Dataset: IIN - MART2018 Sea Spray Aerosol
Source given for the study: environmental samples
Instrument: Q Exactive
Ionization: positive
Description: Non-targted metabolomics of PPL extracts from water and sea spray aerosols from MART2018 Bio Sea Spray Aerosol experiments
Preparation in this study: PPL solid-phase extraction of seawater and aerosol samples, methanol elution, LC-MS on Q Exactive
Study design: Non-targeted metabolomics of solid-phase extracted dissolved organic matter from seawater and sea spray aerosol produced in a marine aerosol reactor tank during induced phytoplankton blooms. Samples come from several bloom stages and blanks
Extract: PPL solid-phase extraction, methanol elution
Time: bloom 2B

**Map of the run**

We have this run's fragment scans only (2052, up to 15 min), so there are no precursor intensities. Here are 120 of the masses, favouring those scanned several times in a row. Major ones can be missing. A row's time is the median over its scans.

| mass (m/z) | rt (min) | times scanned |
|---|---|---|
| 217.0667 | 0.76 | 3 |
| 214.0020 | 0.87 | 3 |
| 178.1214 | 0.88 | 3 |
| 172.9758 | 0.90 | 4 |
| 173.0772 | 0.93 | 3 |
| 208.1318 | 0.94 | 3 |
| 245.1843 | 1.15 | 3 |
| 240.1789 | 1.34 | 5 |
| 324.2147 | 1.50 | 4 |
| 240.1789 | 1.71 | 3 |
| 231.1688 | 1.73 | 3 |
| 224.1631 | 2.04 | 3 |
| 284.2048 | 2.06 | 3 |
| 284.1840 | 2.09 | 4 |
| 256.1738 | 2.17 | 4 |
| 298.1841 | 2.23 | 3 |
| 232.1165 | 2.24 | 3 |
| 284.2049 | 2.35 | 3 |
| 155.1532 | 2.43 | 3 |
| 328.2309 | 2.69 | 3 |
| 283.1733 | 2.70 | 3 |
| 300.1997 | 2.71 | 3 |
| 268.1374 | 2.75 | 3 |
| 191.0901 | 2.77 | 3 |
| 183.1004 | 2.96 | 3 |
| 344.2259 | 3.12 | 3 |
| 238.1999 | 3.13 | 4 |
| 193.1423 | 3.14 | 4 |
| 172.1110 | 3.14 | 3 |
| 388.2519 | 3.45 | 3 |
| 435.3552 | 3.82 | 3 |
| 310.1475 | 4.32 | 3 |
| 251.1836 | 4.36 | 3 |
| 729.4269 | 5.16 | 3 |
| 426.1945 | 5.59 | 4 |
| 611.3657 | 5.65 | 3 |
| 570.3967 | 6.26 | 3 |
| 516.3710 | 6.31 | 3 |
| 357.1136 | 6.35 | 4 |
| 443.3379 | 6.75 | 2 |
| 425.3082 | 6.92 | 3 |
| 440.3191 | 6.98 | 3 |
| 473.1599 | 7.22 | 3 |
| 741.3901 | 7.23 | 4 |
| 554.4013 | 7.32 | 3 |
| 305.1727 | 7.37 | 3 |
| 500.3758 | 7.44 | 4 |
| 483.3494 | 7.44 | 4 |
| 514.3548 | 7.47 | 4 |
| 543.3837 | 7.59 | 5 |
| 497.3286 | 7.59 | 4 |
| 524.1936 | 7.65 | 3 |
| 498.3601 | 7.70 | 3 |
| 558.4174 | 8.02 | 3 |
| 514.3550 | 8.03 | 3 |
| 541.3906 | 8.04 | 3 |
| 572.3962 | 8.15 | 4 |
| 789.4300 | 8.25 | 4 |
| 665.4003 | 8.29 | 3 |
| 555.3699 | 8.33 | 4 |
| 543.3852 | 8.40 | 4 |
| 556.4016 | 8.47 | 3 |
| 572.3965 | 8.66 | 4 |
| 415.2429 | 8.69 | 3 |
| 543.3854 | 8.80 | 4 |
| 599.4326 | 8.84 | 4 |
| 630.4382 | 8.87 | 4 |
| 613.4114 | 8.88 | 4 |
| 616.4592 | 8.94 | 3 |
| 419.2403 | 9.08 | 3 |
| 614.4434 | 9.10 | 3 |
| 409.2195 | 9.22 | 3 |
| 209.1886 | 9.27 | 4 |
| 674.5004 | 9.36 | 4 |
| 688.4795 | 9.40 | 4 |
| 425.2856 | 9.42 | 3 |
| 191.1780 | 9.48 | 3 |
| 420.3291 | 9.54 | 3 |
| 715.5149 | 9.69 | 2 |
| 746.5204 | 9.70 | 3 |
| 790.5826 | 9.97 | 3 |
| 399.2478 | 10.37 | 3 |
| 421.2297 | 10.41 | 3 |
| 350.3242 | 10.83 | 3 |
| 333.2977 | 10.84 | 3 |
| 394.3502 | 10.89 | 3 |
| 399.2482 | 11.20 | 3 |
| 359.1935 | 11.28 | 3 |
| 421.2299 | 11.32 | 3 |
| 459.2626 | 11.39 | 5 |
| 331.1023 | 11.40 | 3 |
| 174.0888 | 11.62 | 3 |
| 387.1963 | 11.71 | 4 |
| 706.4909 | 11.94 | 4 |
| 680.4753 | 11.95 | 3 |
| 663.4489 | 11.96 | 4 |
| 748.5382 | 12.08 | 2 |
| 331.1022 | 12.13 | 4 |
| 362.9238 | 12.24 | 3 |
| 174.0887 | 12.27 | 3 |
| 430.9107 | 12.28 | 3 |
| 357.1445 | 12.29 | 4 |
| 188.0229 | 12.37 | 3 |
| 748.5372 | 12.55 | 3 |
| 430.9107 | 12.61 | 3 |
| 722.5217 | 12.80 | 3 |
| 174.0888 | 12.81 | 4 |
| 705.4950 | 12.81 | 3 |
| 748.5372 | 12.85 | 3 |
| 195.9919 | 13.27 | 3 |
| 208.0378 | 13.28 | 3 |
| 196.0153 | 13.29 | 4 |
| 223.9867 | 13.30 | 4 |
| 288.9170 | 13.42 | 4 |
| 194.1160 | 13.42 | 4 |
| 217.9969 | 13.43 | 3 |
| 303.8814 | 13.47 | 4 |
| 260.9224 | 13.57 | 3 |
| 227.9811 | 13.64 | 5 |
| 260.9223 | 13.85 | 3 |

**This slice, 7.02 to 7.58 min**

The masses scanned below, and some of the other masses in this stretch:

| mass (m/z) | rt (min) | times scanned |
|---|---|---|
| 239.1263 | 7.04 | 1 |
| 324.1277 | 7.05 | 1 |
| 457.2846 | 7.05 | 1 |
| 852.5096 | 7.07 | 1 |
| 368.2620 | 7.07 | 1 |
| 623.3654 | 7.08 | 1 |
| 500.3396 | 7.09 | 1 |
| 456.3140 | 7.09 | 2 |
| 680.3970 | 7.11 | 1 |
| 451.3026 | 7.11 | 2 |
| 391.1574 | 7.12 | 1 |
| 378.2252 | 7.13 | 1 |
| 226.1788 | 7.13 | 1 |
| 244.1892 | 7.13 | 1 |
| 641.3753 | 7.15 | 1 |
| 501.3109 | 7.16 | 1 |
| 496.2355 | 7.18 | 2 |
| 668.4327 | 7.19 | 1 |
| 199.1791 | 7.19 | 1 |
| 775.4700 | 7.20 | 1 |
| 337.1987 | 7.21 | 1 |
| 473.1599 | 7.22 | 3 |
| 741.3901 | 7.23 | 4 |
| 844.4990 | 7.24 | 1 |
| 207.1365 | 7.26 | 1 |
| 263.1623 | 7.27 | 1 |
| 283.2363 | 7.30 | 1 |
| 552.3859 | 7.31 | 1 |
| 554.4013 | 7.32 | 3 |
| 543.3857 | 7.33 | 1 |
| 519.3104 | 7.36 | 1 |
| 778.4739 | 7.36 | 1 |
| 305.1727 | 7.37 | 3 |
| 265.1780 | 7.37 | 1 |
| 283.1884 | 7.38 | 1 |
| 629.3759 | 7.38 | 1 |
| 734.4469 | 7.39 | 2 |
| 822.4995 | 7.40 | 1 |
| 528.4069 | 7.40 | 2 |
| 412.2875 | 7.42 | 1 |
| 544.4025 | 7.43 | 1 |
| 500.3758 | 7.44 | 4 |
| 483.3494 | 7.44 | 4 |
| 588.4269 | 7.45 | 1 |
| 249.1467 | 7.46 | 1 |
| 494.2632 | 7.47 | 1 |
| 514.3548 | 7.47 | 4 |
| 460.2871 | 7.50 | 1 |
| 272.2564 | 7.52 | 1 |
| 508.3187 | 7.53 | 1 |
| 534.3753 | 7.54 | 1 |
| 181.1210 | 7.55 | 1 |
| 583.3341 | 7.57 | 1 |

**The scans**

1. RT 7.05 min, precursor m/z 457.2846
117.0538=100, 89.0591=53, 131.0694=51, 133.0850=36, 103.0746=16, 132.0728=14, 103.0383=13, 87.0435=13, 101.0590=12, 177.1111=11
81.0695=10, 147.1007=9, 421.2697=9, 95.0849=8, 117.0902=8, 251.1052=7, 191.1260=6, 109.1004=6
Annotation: By mass alone: 147.1007 C7H15O3+, 133.0850 C6H13O3+, 131.0694 C6H11O3+, 117.0902 C6H13O2+, 117.0538 C5H9O3+, 109.1004 C8H13+, 103.0746 C5H11O2+, 103.0383 C4H7O3+, 101.0590 C5H9O2+, 95.0849 C7H11+, 89.0591 C4H9O2+, 87.0435 C4H7O2+, 81.0695 C6H9+. No formula scored well. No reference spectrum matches.

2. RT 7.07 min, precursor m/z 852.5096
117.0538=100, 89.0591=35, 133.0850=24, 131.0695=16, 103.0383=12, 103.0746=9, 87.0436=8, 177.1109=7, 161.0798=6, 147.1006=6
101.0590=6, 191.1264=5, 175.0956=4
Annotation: By mass alone: 161.0798 C7H13O4+, 147.1006 C7H15O3+, 133.0850 C6H13O3+, 131.0695 C6H11O3+, 117.0538 C5H9O3+, 103.0746 C5H11O2+, 103.0383 C4H7O3+, 101.0590 C5H9O2+, 89.0591 C4H9O2+, 87.0436 C4H7O2+. No formula scored well. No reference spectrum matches.

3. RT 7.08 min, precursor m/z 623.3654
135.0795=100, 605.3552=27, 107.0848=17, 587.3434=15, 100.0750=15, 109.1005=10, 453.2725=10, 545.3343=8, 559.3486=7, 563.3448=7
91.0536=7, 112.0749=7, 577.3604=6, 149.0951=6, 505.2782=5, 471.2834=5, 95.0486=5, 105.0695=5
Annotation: Best ion formula, uncertain: C36H51N2O7+.
Annotated peaks:
91.0536: C7H7+
95.0486: C6H7O+
100.0750: C5H10NO+
105.0695: C8H9+
107.0848: C8H11+
109.1005: C8H13+
112.0749: C6H10NO+
135.0795: C9H11O+
149.0951: C10H13O+
453.2725: C27H37N2O4+
471.2834: C27H39N2O5+
545.3343: C34H45N2O4+ loss of C2H6O3
559.3486: C35H47N2O4+ loss of CH2O2 + H2O
563.3448: C34H47N2O5+ loss of C2H4O2
577.3604: C35H49N2O5+ loss of CH2O2
587.3434: C36H47N2O5+ loss of 2 H2O
605.3552: C36H49N2O6+ loss of H2O

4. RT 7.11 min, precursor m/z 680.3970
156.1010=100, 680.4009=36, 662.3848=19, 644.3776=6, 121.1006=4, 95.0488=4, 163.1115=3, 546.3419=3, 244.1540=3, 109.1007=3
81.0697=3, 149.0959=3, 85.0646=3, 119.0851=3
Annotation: Best ion formula, uncertain: C36H58NO11+.
Annotated peaks:
156.1010: C8H14NO2+
662.3848: C36H56NO10+ loss of H2O
680.4009: precursor

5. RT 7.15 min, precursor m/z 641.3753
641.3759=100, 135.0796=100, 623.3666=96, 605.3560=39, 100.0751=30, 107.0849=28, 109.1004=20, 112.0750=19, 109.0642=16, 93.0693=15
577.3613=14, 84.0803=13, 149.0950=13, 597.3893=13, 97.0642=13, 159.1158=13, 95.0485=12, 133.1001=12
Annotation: Precursor loses 2 H2O to 605.3560. Tentative formulas, best first: C36H53N2O8+ 0.88. Top candidate: [M+H]+ of C36H52N2O8. Assuming C36H53N2O8+: fragments: 623.3666 C36H51N2O7+, 605.3560 C36H49N2O6+, 577.3613 C35H49N2O5+, 159.1158 C12H15+, 149.0950 C10H13O+, 135.0796 C9H11O+, 133.1001 C10H13+, 112.0750 C6H10NO+, 109.1004 C8H13+, 109.0642 C7H9O+, 107.0849 C8H11+, 100.0751 C5H10NO+, 97.0642 C6H9O+, 95.0485 C6H7O+, 93.0693 C7H9+, 84.0803 C5H10N+. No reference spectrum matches.

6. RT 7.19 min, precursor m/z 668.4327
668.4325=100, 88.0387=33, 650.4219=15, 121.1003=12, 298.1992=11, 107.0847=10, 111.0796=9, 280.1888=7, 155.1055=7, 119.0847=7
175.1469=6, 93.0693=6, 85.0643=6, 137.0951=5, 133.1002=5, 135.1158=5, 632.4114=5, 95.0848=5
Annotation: Ion formula C36H62NO10+; adduct and structure open.
Annotated peaks:
85.0643: C5H9O+
88.0387: C3H6NO2+
93.0693: C7H9+
95.0848: C7H11+
107.0847: C8H11+
111.0796: C7H11O+
119.0847: C9H11+
121.1003: C9H13+
133.1002: C10H13+
135.1158: C10H15+
137.0951: C9H13O+
155.1055: C9H15O2+
175.1469: C13H19+
280.1888: C16H26NO3+
298.1992: C16H28NO4+
632.4114: C36H58NO8+ loss of 2 H2O
650.4219: C36H60NO9+ loss of H2O
668.4325: precursor

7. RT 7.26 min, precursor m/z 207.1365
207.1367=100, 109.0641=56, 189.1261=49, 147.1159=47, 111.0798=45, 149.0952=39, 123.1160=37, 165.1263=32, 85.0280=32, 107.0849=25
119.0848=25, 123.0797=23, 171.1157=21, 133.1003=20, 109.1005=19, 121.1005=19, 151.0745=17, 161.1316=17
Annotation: Ion formula C13H19O2+; adduct and structure open.
Annotated peaks:
85.0280: C4H5O2+
107.0849: C8H11+
109.0641: C7H9O+ loss of C6H10O
109.1005: C8H13+ loss of C5H6O2
111.0798: C7H11O+ loss of C6H8O
119.0848: C9H11+ loss of C4H8O2
121.1005: C9H13+ loss of C4H6O2
123.0797: C8H11O+ loss of C5H8O
123.1160: C9H15+ loss of C4H4O2
133.1003: C10H13+ loss of C3H6O2
147.1159: C11H15+ loss of C2H4O2
149.0952: C10H13O+ loss of C3H6O
151.0745: C9H11O2+ loss of C4H8
161.1316: C12H17+ loss of CH2O2
165.1263: C11H17O+ loss of C2H2O
171.1157: C13H15+ loss of 2 H2O
189.1261: C13H17O+ loss of H2O
207.1367: precursor

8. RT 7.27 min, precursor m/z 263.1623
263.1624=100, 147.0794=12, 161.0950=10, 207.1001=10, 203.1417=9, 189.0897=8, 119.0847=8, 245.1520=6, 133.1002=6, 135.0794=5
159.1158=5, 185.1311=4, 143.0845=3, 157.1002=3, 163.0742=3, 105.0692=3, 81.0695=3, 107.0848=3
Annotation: Ion formula C16H23O3+; adduct and structure open.
Annotated peaks:
81.0695: C6H9+
105.0692: C8H9+
107.0848: C8H11+
119.0847: C9H11+
133.1002: C10H13+
135.0794: C9H11O+
143.0845: C11H11+
147.0794: C10H11O+
157.1002: C12H13+
159.1158: C12H15+
161.0950: C11H13O+
163.0742: C10H11O2+
185.1311: C14H17+ loss of C2H6O3
189.0897: C12H13O2+ loss of C4H10O
203.1417: C14H19O+ loss of C2H4O2
207.1001: C12H15O3+ loss of C4H8
245.1520: C16H21O2+ loss of H2O
263.1624: precursor

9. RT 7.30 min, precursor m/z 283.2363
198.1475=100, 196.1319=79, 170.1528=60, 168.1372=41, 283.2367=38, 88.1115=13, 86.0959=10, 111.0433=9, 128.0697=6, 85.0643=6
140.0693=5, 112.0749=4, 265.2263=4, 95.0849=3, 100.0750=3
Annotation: Ion formula C16H31N2O2+; adduct and structure open.
Annotated peaks:
85.0643: C5H9O+
86.0959: C5H12N+
88.1115: C5H14N+
111.0433: C6H7O2+
112.0749: C6H10NO+
128.0697: C6H10NO2+
140.0693: C7H10NO2+
168.1372: C10H18NO+
170.1528: C10H20NO+
196.1319: C11H18NO2+ loss of C5H13N
198.1475: C11H20NO2+ loss of C5H11N
265.2263: C16H29N2O+ loss of H2O
283.2367: precursor

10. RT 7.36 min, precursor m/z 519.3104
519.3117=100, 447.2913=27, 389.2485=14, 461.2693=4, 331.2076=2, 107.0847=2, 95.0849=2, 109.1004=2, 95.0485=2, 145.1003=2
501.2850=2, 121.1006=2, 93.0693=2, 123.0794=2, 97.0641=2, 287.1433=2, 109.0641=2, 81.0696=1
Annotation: Ion C24H48NaO10+, likely [M+Na]+ of C24H48O10; structure open. Another ion of the same compound would help confirm this.
Annotated peaks:
81.0696: C6H9+
93.0693: C7H9+
95.0485: C6H7O+
95.0849: C7H11+
97.0641: C6H9O+
107.0847: C8H11+
109.0641: C7H9O+
109.1004: C8H13+
121.1006: C9H13+
123.0794: C8H11O+
145.1003: C11H13+
331.2076: C15H32NaO6+
389.2485: C18H38NaO7+
447.2913: C23H43O8+
461.2693: C21H42NaO9+ loss of C3H6O
519.3117: precursor

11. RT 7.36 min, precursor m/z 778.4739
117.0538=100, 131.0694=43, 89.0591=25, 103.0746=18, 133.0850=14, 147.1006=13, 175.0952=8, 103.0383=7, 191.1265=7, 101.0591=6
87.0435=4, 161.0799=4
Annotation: Ion C35H72NO17+, likely [M+NH4]+ of C35H68O17; structure open. Likely class: Carboxylic acids and derivatives.
Ranked candidates for C35H68O17 [M+NH4]+:
COC(=O)CCOCCOCCOCCOCCOCCOCCOCCOCCOCCOCCOCCOCCOCCC(=O)OC(C)(C)C 29%
CCOC(=O)CCOCCOCCOCCOCCOCCOCCOCCOCCOCCOCCOCCOCCOCC(=O)OC(C)(C)C 15%
CCOC(=O)COCCOCCOCCOCCOCCOCCOCCOCCOCCOCCOCCOCCOCCC(=O)OC(C)(C)C (in silico) 4%
not listed 52%
Annotated peaks:
87.0435: C4H7O2+
89.0591: C4H9O2+
101.0591: C5H9O2+
103.0383: C4H7O3+
103.0746: C5H11O2+
117.0538: C5H9O3+
131.0694: C6H11O3+
133.0850: C6H13O3+
147.1006: C7H15O3+
175.0952: C8H15O4+
191.1265: C9H19O4+

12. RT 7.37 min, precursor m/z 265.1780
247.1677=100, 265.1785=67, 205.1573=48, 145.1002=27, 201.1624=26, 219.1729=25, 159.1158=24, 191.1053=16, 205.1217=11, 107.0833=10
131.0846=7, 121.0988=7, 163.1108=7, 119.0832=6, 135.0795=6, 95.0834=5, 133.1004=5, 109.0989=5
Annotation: Level 3: related to the [M+H]+ ion of parthenolide, C=C1C(=O)OC2C1CCC(C)=CCCC1(C)OC21, with +CH4 (+16.0313 Da). (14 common, 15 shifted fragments) Formula C16H24O3, [M+H]+. Treat the relationship as a lead only.
Annotated peaks:
131.0846: C10H11+
133.1004: C10H13+
145.1002: C11H13+
159.1158: C12H15+
163.1108: C11H15O+
191.1053: C12H15O2+ loss of C4H10O
201.1624: C15H21+ loss of CH2O2 + H2O
205.1217: C13H17O2+ loss of C3H8O
205.1573: C14H21O+ loss of C2H4O2
219.1729: C15H23O+ loss of CH2O2
247.1677: C16H23O2+ loss of H2O
265.1785: precursor

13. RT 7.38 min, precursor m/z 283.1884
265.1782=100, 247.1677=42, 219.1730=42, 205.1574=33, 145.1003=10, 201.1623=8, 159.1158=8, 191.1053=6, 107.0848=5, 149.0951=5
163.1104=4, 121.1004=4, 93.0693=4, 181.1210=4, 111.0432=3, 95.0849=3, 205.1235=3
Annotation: Ion C16H27O4+, likely [M+H]+ of C16H26O4; structure open.
Annotated peaks:
107.0848: C8H11+
145.1003: C11H13+
149.0951: C10H13O+
163.1104: C11H15O+
201.1623: C15H21+
205.1574: C14H21O+ loss of C2H6O3
219.1730: C15H23O+ loss of CH2O2 + H2O
247.1677: C16H23O2+ loss of 2 H2O
265.1782: C16H25O3+ loss of H2O

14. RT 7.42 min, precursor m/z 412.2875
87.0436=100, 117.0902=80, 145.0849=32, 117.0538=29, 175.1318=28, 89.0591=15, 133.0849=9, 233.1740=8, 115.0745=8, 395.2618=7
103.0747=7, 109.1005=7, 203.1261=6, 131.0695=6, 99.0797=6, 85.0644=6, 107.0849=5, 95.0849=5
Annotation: Ion C19H42NO8+, likely [M+NH4]+ of C19H38O8; structure open.
Ranked candidates for C19H38O8 [M+NH4]+:
CC(O)COC(C)COC(C)COC(C)COC(C)COC(C)COC=O (in silico) 14%
CC(COC(C)COC(C)COC(C)COC(C)COC(C)CO)OC=O (in silico) 6%
not listed 80%
Annotated peaks:
85.0644: C5H9O+
87.0436: C4H7O2+
89.0591: C4H9O2+
95.0849: C7H11+
99.0797: C6H11O+
103.0747: C5H11O2+
107.0849: C8H11+
109.1005: C8H13+
115.0745: C6H11O2+
117.0538: C5H9O3+
117.0902: C6H13O2+
131.0695: C6H11O3+
133.0849: C6H13O3+
145.0849: C7H13O3+
175.1318: C9H19O3+
203.1261: C10H19O4+
233.1740: C12H25O4+
395.2618: C19H39O8+ loss of NH3

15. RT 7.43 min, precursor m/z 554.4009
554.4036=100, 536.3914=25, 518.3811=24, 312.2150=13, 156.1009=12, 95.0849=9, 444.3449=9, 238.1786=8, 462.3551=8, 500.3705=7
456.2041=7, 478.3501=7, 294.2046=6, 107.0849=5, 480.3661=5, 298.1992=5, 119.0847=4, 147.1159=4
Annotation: Ion C31H56NO7+, likely [M+H]+ of C31H55NO7; structure open.
Annotated peaks:
95.0849: C7H11+
107.0849: C8H11+
119.0847: C9H11+
147.1159: C11H15+
156.1009: C8H14NO2+
238.1786: C14H24NO2+
294.2046: C17H28NO3+
298.1992: C16H28NO4+
312.2150: C17H30NO4+
444.3449: C28H46NO3+
462.3551: C28H48NO4+ loss of C3H8O3
478.3501: C28H48NO5+ loss of C3H8O2
480.3661: C28H50NO5+ loss of C3H6O2
500.3705: C31H50NO4+ loss of 3 H2O
518.3811: C31H52NO5+ loss of 2 H2O
536.3914: C31H54NO6+ loss of H2O
554.4036: precursor

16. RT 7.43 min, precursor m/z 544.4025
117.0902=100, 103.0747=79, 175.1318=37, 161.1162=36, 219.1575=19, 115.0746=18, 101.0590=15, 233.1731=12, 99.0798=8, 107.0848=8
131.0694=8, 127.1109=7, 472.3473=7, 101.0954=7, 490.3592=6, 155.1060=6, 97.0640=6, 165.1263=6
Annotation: Ion C26H58NO10+, likely [M+NH4]+ of C26H54O10; structure open.
Ranked candidates for C26H54O10 [M+NH4]+:
CC(O)COC(C)COC(C)COC(C)COC(C)COC(C)COC(C)COC(C)COCCO (in silico) 15%
CCOCC(O)COC(C)COC(C)COC(C)COC(C)COC(C)COC(C)COC(C)CO 5%
CC(CO)OCC(C)OCC(C)OCC(C)OCC(C)OCC(C)OCC(C)OCC(C)OCCO (in silico) 5%
not listed 75%
Annotated peaks:
97.0640: C6H9O+
99.0798: C6H11O+
101.0590: C5H9O2+
101.0954: C6H13O+
103.0747: C5H11O2+
107.0848: C8H11+
115.0746: C6H11O2+
117.0902: C6H13O2+
127.1109: C8H15O+
131.0694: C6H11O3+
155.1060: C9H15O2+
161.1162: C8H17O3+
165.1263: C11H17O+
175.1318: C9H19O3+
219.1575: C11H23O4+
233.1731: C12H25O4+

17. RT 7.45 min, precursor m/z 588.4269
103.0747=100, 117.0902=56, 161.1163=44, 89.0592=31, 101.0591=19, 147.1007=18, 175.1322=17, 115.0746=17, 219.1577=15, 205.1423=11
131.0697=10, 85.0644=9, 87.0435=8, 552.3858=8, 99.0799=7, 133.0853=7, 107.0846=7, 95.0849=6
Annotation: Ion C28H62NO11+, likely [M+NH4]+ of C28H58O11; structure open. Likely class: Organooxygen compounds.
Annotated peaks:
85.0644: C5H9O+
87.0435: C4H7O2+
89.0592: C4H9O2+
95.0849: C7H11+
99.0799: C6H11O+
101.0591: C5H9O2+
103.0747: C5H11O2+
107.0846: C8H11+
115.0746: C6H11O2+
117.0902: C6H13O2+
131.0697: C6H11O3+
133.0853: C6H13O3+
147.1007: C7H15O3+
161.1163: C8H17O3+
175.1322: C9H19O3+
205.1423: C10H21O4+
219.1577: C11H23O4+

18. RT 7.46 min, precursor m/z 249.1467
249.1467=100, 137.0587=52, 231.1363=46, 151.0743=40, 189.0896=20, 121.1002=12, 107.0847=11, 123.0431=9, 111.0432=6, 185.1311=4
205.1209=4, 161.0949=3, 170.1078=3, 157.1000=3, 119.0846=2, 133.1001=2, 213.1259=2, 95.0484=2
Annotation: Ion C15H21O3+, likely [M+H]+ of C15H20O3; structure open.
Annotated peaks:
95.0484: C6H7O+
107.0847: C8H11+
111.0432: C6H7O2+
119.0846: C9H11+
121.1002: C9H13+
123.0431: C7H7O2+
133.1001: C10H13+
137.0587: C8H9O2+
151.0743: C9H11O2+ loss of C6H10O
157.1000: C12H13+ loss of C3H8O3
161.0949: C11H13O+ loss of C4H8O2
185.1311: C14H17+ loss of CH2O2 + H2O
189.0896: C12H13O2+ loss of C3H8O
205.1209: C13H17O2+ loss of C2H4O
213.1259: C15H17O+ loss of 2 H2O
231.1363: C15H19O2+ loss of H2O
249.1467: precursor

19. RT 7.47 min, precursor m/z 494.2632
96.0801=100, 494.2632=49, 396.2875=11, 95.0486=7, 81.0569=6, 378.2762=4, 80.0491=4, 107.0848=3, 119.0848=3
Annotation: Formula C26H40NO6P ([M+H]+), rings plus double bonds: 8. No structure assigned.
Annotated peaks:
95.0486: C6H7O+
96.0801: C6H10N+
396.2875: C26H38NO2+ loss of H3PO4
494.2632: precursor

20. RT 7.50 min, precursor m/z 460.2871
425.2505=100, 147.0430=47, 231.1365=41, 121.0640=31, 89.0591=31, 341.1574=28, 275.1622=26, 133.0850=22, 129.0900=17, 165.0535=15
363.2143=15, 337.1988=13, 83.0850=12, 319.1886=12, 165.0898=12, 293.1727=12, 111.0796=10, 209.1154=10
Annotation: Ion C23H42NO8+, likely [M+NH4]+ of C23H38O8; structure open. Likely class: Organooxygen compounds.
Annotated peaks:
83.0850: C6H11+
89.0591: C4H9O2+
111.0796: C7H11O+
121.0640: C8H9O+
129.0900: C7H13O2+
133.0850: C6H13O3+
147.0430: C9H7O2+
165.0535: C9H9O3+
165.0898: C10H13O2+
209.1154: C12H17O3+
231.1365: C15H19O2+
363.2143: C21H31O5+
425.2505: C23H37O7+ loss of H2O + NH3

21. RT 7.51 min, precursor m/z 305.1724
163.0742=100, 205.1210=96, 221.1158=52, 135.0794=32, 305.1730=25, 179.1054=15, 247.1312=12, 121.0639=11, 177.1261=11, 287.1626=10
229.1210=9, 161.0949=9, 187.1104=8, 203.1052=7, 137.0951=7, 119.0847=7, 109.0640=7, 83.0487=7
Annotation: Ion formula C18H25O4+; adduct and structure open.
Annotated peaks:
83.0487: C5H7O+
109.0640: C7H9O+
119.0847: C9H11+
121.0639: C8H9O+
135.0794: C9H11O+
137.0951: C9H13O+
161.0949: C11H13O+
163.0742: C10H11O2+
177.1261: C12H17O+
179.1054: C11H15O2+
187.1104: C13H15O+
203.1052: C13H15O2+
205.1210: C13H17O2+
221.1158: C13H17O3+ loss of C5H8O
229.1210: C15H17O2+ loss of C3H8O2
247.1312: C15H19O3+ loss of C3H6O
287.1626: C18H23O3+ loss of H2O
305.1730: precursor

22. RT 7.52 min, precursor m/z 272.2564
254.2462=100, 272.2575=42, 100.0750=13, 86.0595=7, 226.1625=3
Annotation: Ion C16H34NO2+, likely [M+H]+ of C16H33NO2; structure open.
Ranked candidates for C16H33NO2 [M+H]+:
CCCCCCCCCCCCN1CCOC(O)C1 (in silico) 11%
not listed 89%
Annotated peaks:
86.0595: C4H8NO+
100.0750: C5H10NO+
254.2462: C16H32NO+ loss of H2O
272.2575: precursor

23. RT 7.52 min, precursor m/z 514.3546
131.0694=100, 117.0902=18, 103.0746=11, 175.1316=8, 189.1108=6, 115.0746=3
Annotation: Ion C24H52NO10+, likely [M+NH4]+ of C24H48O10; structure open. Likely class: Organooxygen compounds.
Ranked candidates for C24H48O10 [M+NH4]+:
CC(O)COC(C)COC(C)COC(C)COC(C)COC(C)COC(C)COC(C)C(=O)O (in silico) 13%
CC(O)COC(C)COC(C)COC(C)COC(C)COC(C)COC(C)COCCC(=O)O 10%
CC(O)COC(C)COC(C)COC(C)C(=O)OC(C)COC(C)COC(C)COC(C)CO 4%
not listed 73%
Annotated peaks:
103.0746: C5H11O2+
117.0902: C6H13O2+
131.0694: C6H11O3+
175.1316: C9H19O3+
189.1108: C9H17O4+

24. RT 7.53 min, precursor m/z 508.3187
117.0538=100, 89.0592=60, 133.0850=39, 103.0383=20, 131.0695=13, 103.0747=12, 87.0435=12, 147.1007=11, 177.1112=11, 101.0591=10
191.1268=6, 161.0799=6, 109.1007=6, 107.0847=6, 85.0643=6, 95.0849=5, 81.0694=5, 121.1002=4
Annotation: By mass alone: 161.0799 C7H13O4+, 147.1007 C7H15O3+, 133.0850 C6H13O3+, 131.0695 C6H11O3+, 117.0538 C5H9O3+, 109.1007 C8H13+, 107.0847 C8H11+, 103.0747 C5H11O2+, 103.0383 C4H7O3+, 101.0591 C5H9O2+, 89.0592 C4H9O2+, 87.0435 C4H7O2+, 85.0643 C5H9O+. Tentative formulas, best first: C25H51NO5PS+ 0.12. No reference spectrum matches.

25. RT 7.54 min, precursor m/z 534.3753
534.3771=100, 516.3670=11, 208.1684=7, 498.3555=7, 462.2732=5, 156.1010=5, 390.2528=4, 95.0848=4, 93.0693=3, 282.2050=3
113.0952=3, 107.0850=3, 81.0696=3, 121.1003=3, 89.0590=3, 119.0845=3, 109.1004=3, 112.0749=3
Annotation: Ion C31H52NO6+, likely [M+H]+ of C31H51NO6; structure open.
Annotated peaks:
81.0696: C6H9+
93.0693: C7H9+
95.0848: C7H11+
107.0850: C8H11+
109.1004: C8H13+
112.0749: C6H10NO+
113.0952: C7H13O+
119.0845: C9H11+
121.1003: C9H13+
156.1010: C8H14NO2+
208.1684: C13H22NO+
282.2050: C16H28NO3+
498.3555: C31H48NO4+ loss of 2 H2O
534.3771: precursor

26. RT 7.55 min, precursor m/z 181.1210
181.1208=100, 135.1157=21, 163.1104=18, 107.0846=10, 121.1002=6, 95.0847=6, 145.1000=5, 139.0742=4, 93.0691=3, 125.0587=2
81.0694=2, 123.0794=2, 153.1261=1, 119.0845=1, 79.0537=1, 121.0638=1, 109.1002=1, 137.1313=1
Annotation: C11H16O2, seen as [M+H]+. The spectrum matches Dihydroactinidiolide, CC1(C)CCCC2(C)OC(=O)C=C12 (MSI level 2). Class: Organoheterocyclic compounds / Benzofurans.
Annotated peaks:
79.0537: C6H7+
81.0694: C6H9+
93.0691: C7H9+ loss of C4H8O2
95.0847: C7H11+ loss of C4H6O2
107.0846: C8H11+ loss of C3H6O2
109.1002: C8H13+ loss of C3H4O2
119.0845: C9H11+ loss of C2H6O2
121.0638: C8H9O+ loss of C3H8O
121.1002: C9H13+ loss of C2H4O2
123.0794: C8H11O+ loss of C3H6O
125.0587: C7H9O2+ loss of C4H8
135.1157: C10H15+ loss of CH2O2
137.1313: C10H17+ loss of CO2
139.0742: C8H11O2+ loss of C3H6
145.1000: C11H13+ loss of 2 H2O
153.1261: C10H17O+ loss of CO
163.1104: C11H15O+ loss of H2O
181.1208: precursor

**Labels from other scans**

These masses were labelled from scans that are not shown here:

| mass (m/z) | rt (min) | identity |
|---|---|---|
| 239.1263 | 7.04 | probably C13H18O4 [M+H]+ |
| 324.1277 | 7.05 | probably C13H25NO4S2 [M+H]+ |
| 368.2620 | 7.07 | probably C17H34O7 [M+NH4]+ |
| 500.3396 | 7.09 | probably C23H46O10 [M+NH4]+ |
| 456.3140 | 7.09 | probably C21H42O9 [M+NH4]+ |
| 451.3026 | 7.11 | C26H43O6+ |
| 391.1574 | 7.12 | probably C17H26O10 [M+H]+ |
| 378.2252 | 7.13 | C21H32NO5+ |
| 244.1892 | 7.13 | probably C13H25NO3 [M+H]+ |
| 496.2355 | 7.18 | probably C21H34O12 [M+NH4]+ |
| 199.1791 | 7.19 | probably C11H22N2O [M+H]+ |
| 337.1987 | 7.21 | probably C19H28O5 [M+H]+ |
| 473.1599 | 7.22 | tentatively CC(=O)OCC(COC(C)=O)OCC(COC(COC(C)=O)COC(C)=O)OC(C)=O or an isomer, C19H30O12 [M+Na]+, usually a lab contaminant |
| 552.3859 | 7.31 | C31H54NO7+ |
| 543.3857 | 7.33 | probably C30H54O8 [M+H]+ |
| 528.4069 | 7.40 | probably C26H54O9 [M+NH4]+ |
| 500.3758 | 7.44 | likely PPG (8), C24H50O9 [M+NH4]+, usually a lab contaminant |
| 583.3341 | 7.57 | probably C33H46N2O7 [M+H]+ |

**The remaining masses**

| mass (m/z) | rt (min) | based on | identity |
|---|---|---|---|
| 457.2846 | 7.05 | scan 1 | unknown |
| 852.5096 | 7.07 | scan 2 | unknown |
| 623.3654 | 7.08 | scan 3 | tentatively C36H51N2O7+ |
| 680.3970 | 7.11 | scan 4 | tentatively C36H58NO11+ |
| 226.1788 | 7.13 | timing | probably [M+H-H2O]+ of the molecule that gives 244.1892 (C13H25NO3) |
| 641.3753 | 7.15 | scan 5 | unknown |
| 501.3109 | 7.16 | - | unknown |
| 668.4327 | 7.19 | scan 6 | C36H62NO10+ |
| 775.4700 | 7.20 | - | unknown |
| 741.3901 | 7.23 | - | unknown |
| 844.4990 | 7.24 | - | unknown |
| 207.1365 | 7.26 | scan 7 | C13H19O2+ |
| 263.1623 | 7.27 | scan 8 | C16H23O3+ |
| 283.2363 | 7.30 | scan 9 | C16H31N2O2+ |
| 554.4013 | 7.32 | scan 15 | probably C31H55NO7 [M+H]+ |
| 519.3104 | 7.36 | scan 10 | probably C24H48O10 [M+Na]+ |
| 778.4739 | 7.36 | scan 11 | probably C35H68O17 [M+NH4]+ |
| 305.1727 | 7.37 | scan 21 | C18H25O4+ |
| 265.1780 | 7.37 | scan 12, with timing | probably [M+H-H2O]+ of the molecule that gives 283.1884 (C16H26O4) |
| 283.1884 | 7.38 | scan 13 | probably C16H26O4 [M+H]+ |
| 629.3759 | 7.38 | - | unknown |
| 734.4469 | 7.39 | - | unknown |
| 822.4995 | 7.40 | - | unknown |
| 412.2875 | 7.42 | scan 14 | probably C19H38O8 [M+NH4]+ |
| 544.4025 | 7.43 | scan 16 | probably C26H54O10 [M+NH4]+ |
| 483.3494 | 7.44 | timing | probably [M+H]+ of the molecule that gives 500.3758 (likely PPG (8)), usually a lab contaminant |
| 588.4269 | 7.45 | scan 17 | probably C28H58O11 [M+NH4]+ |
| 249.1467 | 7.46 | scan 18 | probably C15H20O3 [M+H]+ |
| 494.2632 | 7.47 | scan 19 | probably C26H40NO6P [M+H]+ |
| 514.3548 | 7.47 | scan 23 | probably C24H48O10 [M+NH4]+ |
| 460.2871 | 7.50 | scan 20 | probably C23H38O8 [M+NH4]+ |
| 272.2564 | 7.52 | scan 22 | probably C16H33NO2 [M+H]+ |
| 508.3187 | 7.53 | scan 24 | unknown |
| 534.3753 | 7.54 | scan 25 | probably C31H51NO6 [M+H]+ |
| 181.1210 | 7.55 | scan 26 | putatively Dihydroactinidiolide, C11H16O2 [M+H]+ |

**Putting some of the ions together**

- At 7.13 min, 2 masses probably come from one molecule, C13H25NO3: 244.1892 [M+H]+ and 226.1788 [M+H-H2O]+.
- At 7.38 min, 2 masses probably come from one molecule, C16H26O4: 283.1884 [M+H]+ and 265.1780 [M+H-H2O]+.
- At 7.44 min, 2 masses probably come from one molecule, likely PPG (8) (C24H50O9), usually a lab contaminant: 500.3758 [M+NH4]+ and 483.3494 [M+H]+.